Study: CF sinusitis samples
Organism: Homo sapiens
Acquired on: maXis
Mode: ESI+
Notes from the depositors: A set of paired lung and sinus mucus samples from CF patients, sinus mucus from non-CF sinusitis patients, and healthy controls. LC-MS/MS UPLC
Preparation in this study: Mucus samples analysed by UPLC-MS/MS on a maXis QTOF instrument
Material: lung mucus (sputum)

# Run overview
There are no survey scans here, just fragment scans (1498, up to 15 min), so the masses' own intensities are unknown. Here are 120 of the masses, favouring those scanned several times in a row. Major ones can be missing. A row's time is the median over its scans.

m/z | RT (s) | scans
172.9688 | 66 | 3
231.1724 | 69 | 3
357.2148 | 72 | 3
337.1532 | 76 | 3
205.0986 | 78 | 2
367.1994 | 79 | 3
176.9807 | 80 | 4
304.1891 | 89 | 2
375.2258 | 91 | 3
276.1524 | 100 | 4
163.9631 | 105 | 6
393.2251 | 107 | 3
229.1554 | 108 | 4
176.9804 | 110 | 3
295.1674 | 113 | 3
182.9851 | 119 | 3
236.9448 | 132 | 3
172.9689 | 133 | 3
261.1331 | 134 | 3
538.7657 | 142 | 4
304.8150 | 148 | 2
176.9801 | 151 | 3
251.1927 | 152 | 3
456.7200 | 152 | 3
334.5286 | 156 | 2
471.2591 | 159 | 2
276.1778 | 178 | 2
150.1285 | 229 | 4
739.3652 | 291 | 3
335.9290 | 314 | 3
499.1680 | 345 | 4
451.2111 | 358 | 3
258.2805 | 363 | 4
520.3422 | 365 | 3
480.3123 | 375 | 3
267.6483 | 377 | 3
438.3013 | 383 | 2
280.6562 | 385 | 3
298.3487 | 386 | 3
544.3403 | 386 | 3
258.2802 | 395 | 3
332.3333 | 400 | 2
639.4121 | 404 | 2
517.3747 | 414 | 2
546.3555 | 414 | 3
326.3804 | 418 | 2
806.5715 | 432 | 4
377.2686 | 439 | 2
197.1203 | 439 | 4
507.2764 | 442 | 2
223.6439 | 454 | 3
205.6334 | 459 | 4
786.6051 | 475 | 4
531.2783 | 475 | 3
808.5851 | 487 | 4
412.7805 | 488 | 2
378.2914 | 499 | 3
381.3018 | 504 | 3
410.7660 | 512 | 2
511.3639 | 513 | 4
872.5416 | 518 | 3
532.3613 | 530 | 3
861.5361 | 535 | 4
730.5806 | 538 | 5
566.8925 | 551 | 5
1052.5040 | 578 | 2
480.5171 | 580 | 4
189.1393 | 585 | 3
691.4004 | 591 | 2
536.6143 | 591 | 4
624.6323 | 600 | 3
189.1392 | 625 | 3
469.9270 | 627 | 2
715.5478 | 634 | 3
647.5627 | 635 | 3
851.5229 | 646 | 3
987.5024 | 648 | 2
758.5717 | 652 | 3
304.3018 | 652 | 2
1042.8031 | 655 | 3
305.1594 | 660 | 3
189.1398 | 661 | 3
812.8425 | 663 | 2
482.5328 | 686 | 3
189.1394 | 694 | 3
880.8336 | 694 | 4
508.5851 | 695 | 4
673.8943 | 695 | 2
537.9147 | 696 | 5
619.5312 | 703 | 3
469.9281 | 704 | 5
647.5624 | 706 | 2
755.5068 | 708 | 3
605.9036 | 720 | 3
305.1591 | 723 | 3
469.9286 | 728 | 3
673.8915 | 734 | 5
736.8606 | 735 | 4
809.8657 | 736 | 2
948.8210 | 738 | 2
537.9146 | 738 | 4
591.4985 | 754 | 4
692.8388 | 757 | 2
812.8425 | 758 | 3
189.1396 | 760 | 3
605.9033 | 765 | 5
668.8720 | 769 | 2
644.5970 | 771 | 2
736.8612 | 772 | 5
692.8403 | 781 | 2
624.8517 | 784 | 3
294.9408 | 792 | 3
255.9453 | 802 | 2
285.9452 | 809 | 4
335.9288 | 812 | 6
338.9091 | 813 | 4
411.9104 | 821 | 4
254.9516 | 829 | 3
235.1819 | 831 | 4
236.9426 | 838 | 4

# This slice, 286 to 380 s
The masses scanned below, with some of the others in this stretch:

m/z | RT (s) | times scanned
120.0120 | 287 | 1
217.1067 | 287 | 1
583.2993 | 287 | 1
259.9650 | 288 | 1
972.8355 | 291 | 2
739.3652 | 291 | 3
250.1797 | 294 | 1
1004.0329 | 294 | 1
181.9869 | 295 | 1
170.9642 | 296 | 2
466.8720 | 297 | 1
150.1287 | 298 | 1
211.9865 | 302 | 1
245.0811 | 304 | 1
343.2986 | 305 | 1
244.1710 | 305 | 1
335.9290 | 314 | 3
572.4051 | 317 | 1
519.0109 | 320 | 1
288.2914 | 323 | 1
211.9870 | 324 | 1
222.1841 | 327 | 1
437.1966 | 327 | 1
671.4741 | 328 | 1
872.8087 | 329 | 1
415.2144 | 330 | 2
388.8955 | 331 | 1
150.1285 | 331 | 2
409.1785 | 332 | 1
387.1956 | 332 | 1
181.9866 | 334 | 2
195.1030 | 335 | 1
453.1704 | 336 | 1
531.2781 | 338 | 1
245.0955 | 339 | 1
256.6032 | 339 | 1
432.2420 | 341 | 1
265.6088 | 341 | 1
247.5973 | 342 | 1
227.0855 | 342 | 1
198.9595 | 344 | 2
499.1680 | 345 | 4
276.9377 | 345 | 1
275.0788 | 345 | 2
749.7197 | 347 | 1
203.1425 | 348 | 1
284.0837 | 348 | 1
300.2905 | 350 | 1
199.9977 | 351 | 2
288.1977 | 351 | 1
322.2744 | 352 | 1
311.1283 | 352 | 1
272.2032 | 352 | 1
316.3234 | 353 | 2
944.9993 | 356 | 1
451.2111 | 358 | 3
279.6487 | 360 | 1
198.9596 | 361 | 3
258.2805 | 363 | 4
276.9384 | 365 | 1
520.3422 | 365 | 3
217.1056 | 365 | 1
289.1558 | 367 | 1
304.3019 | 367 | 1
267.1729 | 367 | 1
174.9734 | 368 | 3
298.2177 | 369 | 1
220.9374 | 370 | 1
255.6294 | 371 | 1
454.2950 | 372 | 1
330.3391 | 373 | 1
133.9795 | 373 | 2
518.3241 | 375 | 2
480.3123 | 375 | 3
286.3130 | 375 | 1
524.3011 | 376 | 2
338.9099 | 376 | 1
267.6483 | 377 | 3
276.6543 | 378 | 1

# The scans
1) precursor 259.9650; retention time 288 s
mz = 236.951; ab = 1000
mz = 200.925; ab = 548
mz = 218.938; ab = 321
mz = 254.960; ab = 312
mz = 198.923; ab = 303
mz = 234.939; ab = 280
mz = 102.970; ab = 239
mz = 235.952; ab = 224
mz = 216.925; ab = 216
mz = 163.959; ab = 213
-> Likely inorganic or metal-containing ion. Confidence 0.65.

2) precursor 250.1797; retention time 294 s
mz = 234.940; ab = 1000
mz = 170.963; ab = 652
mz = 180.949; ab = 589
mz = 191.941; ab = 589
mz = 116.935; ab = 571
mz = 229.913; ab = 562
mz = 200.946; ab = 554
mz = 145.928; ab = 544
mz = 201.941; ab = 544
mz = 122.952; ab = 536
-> Formula: undetermined. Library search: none.

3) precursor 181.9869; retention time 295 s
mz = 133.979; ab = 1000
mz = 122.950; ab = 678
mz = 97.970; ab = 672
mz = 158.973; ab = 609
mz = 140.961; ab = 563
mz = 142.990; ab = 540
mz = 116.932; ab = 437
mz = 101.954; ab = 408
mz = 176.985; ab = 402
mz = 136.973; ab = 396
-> Likely inorganic or metal-containing ion. Confidence 0.65.

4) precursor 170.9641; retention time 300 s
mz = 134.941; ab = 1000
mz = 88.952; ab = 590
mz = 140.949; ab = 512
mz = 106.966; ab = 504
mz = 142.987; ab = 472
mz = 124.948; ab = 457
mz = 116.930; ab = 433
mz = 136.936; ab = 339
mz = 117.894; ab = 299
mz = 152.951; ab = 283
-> Likely inorganic or metal-containing ion. Confidence 0.65.

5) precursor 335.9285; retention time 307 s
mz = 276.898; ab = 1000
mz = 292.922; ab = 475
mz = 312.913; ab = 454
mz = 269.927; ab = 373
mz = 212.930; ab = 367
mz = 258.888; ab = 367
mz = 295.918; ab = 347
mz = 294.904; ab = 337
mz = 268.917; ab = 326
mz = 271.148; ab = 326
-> Likely inorganic or metal-containing ion. Confidence 0.65.

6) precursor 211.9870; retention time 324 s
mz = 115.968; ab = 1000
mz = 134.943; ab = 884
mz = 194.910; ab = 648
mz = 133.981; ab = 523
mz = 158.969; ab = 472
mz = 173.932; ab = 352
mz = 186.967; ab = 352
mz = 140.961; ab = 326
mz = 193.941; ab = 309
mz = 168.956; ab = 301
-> Likely inorganic or metal-containing ion. Confidence 0.65.

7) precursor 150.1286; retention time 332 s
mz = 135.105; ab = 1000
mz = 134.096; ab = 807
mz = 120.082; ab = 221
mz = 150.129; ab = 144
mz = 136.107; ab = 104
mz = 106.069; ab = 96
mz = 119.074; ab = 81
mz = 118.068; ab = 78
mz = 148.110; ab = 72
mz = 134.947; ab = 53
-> Ranked ion formulas (unconfirmed): C10H16N+ 0.61. The first would be C10H15N as [M+H]+. If C10H16N+: assigned ions: 134.096 C9H12N+, 120.082 C8H10N+. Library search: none.

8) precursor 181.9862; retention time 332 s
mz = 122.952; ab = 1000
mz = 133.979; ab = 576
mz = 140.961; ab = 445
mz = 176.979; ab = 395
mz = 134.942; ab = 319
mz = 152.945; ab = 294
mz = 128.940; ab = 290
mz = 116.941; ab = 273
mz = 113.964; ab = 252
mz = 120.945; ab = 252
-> Likely inorganic or metal-containing ion. Confidence 0.65.

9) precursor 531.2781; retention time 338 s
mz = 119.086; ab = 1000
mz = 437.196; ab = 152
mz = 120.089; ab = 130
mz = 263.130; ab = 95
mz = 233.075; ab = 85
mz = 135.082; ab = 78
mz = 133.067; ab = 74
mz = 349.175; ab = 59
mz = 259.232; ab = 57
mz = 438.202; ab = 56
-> Formula: undetermined. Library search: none.

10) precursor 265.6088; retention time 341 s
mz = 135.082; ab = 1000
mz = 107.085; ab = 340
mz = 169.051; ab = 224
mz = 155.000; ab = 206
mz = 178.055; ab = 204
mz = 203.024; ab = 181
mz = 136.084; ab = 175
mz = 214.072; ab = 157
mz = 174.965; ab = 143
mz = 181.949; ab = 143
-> Formula: undetermined. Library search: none.

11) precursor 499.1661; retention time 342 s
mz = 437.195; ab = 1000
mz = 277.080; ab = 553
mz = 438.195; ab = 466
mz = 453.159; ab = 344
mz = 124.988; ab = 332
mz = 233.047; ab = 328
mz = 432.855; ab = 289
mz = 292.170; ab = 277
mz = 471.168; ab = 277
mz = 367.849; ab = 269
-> Mass differences fit CH2O2 to 453.159. Formula: undetermined. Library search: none.

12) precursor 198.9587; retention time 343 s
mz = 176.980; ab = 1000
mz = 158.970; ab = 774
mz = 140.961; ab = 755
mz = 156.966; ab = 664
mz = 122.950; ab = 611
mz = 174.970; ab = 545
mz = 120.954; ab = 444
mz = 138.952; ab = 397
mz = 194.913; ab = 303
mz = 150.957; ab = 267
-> Likely inorganic or metal-containing ion. Confidence 0.80.

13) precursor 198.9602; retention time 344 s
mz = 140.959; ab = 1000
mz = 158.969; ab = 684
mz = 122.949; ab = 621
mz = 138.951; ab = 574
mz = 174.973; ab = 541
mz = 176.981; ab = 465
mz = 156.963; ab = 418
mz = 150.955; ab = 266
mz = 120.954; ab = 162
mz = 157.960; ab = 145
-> Likely inorganic or metal-containing ion. Confidence 0.80.

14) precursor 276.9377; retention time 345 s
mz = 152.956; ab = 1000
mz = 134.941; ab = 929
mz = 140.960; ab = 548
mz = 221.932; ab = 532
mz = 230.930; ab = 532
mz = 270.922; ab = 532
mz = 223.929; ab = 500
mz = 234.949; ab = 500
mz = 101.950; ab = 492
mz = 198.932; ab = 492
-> Likely inorganic or metal-containing ion. Confidence 0.65.

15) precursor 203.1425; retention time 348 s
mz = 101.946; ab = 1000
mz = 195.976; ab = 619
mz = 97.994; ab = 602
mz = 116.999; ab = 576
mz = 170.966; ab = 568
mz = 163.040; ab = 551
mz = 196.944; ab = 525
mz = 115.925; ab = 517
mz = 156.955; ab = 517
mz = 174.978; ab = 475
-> Formula: undetermined. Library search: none.

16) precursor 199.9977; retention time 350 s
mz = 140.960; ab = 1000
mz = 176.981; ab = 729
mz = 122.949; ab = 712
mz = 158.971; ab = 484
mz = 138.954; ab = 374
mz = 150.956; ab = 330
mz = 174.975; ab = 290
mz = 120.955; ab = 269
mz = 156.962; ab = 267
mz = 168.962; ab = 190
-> Likely inorganic or metal-containing ion. Confidence 0.80.

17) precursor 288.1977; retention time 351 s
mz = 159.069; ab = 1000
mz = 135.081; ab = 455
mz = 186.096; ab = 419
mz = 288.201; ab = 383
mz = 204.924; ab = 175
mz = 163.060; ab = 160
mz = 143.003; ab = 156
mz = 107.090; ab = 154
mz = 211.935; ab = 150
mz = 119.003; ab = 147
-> Best ion formula, uncertain: C18H26NO2+. Much of the strong signal is not assigned to this ion.

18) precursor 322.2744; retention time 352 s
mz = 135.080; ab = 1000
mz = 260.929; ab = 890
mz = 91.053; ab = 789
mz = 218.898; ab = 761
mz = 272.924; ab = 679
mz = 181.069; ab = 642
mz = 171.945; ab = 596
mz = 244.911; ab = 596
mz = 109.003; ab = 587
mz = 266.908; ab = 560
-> The ion is C18H37NNaO2+. This ion alone may not settle the call. Much of the strong signal is not assigned to this ion.

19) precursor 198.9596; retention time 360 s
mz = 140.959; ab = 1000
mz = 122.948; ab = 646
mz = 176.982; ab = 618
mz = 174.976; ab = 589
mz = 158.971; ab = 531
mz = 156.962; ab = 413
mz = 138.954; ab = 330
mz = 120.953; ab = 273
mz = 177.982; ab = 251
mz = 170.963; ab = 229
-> Likely inorganic or metal-containing ion. Confidence 0.80.

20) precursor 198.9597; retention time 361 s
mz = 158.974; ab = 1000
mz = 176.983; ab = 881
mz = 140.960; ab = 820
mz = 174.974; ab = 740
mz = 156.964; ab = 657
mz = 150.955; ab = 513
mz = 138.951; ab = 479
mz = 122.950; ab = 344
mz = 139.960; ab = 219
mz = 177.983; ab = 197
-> Likely inorganic or metal-containing ion. Confidence 0.80.

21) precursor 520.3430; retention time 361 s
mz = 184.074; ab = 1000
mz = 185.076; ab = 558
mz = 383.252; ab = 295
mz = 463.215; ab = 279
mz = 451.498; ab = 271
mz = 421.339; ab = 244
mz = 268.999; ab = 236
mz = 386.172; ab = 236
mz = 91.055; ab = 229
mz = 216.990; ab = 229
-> Best ion formula, uncertain: C26H51NO7P+. Much of the strong signal is not assigned to this ion.

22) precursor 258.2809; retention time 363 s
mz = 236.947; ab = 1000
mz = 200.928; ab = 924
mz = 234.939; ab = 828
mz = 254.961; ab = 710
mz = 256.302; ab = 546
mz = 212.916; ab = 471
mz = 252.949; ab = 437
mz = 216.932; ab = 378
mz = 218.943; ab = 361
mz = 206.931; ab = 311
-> Best ion formula, uncertain: C16H36NO+. Much of the strong signal is not assigned to this ion.

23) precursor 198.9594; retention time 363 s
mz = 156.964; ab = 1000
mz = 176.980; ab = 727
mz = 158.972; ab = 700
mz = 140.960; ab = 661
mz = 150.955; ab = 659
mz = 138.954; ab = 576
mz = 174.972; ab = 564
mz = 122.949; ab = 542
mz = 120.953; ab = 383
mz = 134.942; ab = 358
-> Likely inorganic or metal-containing ion. Confidence 0.80.

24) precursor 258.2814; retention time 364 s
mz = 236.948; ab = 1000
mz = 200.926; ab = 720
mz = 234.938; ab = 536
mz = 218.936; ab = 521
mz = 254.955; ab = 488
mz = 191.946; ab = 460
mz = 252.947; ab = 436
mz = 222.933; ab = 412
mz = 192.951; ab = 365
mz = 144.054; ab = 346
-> Best ion formula, uncertain: C16H36NO+. Much of the strong signal is not assigned to this ion.

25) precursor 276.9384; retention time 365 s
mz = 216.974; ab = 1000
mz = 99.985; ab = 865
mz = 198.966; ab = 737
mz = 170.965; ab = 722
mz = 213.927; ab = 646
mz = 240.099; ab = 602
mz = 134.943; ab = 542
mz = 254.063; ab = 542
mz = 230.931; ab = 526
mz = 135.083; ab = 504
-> Likely inorganic or metal-containing ion. Confidence 0.65.

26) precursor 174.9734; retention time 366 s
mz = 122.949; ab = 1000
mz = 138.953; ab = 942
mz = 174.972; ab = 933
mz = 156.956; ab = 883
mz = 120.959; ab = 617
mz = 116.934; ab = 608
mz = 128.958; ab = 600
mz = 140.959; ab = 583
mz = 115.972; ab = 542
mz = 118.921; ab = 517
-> Likely inorganic or metal-containing ion. Confidence 0.65.

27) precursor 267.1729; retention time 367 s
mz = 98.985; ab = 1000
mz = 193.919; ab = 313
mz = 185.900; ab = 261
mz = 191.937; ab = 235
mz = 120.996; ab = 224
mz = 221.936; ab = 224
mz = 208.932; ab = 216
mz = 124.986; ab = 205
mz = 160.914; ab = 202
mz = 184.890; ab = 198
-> The ion is C12H28O4P+. This scan alone may not settle the call. Much of the strong signal is not assigned to this ion.

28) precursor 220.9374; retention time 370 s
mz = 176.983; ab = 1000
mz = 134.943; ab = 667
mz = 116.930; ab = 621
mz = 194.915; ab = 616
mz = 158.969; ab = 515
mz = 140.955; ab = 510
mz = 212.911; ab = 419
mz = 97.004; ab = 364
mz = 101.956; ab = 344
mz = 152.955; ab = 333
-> Likely inorganic or metal-containing ion. Confidence 0.65.

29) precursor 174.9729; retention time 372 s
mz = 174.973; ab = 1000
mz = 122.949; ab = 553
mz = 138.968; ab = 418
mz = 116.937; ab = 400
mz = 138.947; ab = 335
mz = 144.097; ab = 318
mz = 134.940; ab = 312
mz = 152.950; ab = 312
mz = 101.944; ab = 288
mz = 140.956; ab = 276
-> Likely inorganic or metal-containing ion. Confidence 0.65.

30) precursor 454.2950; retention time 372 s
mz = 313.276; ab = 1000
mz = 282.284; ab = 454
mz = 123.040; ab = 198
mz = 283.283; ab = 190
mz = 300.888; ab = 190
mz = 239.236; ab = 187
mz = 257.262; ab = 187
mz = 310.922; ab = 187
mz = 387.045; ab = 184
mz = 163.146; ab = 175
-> lysophosphatidylethanolamine; LPE 16:0; C21H44NO7P; [M+H]+. Branching and the place of the chain on the backbone are not determined.
Peaks: m/z 313.276 C19H37O3+ loss of C2H8NO4P

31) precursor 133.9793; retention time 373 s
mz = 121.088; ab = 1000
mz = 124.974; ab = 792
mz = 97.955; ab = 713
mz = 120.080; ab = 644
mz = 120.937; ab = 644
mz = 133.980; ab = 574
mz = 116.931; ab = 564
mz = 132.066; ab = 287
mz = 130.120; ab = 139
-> Likely inorganic or metal-containing ion. This scan alone may not settle the call. Confidence 0.78.

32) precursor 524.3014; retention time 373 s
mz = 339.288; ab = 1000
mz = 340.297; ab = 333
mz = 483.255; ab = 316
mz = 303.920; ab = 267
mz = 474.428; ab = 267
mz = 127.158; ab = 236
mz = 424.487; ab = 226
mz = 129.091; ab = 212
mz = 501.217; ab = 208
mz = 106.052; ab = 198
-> Best ion formula, uncertain: C24H47NO9P+. Much of the strong signal is not assigned to this ion.

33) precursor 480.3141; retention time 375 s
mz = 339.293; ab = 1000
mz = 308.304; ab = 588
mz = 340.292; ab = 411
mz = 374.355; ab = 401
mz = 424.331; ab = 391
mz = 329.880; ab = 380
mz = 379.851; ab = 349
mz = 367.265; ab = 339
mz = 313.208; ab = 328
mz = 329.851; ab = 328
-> Best ion formula, uncertain: C23H47NO7P+. This scan alone may not settle the call. Much of the strong signal is not assigned to this ion.

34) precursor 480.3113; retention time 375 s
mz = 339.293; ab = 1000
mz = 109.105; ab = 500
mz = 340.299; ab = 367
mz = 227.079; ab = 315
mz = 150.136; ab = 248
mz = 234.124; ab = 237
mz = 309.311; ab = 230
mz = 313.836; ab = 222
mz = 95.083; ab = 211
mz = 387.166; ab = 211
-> Fragments are those of a lysophosphatidylethanolamine. Mass fits LPE 18:1, C23H46NO7P, as [M+H]+.

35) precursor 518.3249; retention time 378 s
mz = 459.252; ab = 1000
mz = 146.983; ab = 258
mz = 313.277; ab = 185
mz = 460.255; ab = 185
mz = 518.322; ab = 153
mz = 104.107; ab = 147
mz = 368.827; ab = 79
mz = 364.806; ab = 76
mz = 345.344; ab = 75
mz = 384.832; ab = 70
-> Likely the lipid LPC 16:0 (C24H50NO7P, [M+Na]+). Confidence 0.90.
Peaks: m/z 104.107 C5H14NO+; m/z 146.983 C2H5NaO4P+; m/z 459.252 C21H41NaO7P+ loss of C3H9N; m/z 518.322 precursor

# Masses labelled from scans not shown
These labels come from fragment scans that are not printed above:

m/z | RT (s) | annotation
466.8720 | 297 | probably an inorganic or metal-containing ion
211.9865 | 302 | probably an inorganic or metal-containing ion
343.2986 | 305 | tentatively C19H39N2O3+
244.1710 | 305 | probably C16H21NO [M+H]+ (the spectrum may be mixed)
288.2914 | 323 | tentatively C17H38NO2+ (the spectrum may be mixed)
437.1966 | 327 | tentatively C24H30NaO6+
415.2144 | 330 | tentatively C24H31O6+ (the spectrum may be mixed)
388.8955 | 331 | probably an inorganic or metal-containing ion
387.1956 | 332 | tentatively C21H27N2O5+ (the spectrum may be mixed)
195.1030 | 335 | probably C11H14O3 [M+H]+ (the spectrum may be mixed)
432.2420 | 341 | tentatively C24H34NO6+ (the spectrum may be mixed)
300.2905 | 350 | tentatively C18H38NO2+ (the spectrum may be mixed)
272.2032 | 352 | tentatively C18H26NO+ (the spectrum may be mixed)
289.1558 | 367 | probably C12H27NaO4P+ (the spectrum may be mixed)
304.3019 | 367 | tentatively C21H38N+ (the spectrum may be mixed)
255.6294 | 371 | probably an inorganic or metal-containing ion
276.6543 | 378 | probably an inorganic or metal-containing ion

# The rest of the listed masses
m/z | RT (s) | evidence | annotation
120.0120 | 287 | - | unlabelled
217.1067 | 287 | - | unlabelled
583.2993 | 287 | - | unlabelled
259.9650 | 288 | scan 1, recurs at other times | probably an inorganic or metal-containing ion (perhaps background, or a peak's tail)
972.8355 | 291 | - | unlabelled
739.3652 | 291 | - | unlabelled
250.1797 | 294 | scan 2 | unlabelled
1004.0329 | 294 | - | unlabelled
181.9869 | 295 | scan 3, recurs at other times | probably an inorganic or metal-containing ion (perhaps background, or a peak's tail)
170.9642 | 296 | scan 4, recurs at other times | probably an inorganic or metal-containing ion (perhaps background, or a peak's tail)
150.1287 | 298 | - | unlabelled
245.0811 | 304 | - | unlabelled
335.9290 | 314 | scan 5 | probably an inorganic or metal-containing ion
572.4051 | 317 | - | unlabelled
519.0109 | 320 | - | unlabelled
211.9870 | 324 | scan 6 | probably an inorganic or metal-containing ion
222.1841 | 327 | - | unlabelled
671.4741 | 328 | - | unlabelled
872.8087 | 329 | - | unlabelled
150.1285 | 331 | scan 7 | unlabelled
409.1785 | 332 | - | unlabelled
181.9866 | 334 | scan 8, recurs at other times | probably an inorganic or metal-containing ion (perhaps background, or a peak's tail)
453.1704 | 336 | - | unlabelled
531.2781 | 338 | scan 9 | unlabelled
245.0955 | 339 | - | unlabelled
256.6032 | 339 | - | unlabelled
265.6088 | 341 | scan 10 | unlabelled
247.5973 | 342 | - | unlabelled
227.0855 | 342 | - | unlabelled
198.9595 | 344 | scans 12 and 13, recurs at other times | probably an inorganic or metal-containing ion (perhaps background, or a peak's tail)
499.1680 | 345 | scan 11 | unlabelled
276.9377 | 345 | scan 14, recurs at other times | probably an inorganic or metal-containing ion (perhaps background, or a peak's tail)
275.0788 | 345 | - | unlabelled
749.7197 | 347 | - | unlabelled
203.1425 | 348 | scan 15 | unlabelled
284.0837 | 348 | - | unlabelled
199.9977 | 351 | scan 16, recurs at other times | probably an inorganic or metal-containing ion (perhaps background, or a peak's tail)
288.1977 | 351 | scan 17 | tentatively C18H26NO2+ (the spectrum may be mixed)
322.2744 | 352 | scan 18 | probably C18H37NNaO2+ (the spectrum may be mixed)
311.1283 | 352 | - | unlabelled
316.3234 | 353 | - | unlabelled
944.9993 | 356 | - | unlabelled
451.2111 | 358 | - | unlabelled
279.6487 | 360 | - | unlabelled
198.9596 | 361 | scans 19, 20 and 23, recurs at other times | probably an inorganic or metal-containing ion (perhaps background, or a peak's tail)
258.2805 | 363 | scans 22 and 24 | tentatively C16H36NO+ (the spectrum may be mixed)
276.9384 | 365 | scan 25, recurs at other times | probably an inorganic or metal-containing ion (perhaps background, or a peak's tail)
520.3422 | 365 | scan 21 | tentatively C26H51NO7P+ (the spectrum may be mixed)
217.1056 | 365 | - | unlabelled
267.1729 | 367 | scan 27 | probably C12H28O4P+ (the spectrum may be mixed)
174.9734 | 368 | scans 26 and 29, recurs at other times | probably an inorganic or metal-containing ion (perhaps background, or a peak's tail)
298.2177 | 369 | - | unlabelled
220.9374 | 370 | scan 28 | probably an inorganic or metal-containing ion
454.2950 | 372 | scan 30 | LPE 16:0, C21H44NO7P [M+H]+
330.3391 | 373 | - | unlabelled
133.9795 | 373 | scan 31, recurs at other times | probably an inorganic or metal-containing ion (perhaps background, or a peak's tail)
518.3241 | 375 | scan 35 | likely LPC 16:0, C24H50NO7P [M+Na]+
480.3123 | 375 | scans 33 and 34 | LPE 18:1, C23H46NO7P [M+H]+
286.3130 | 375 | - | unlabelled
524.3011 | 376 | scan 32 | tentatively C24H47NO9P+ (the spectrum may be mixed)
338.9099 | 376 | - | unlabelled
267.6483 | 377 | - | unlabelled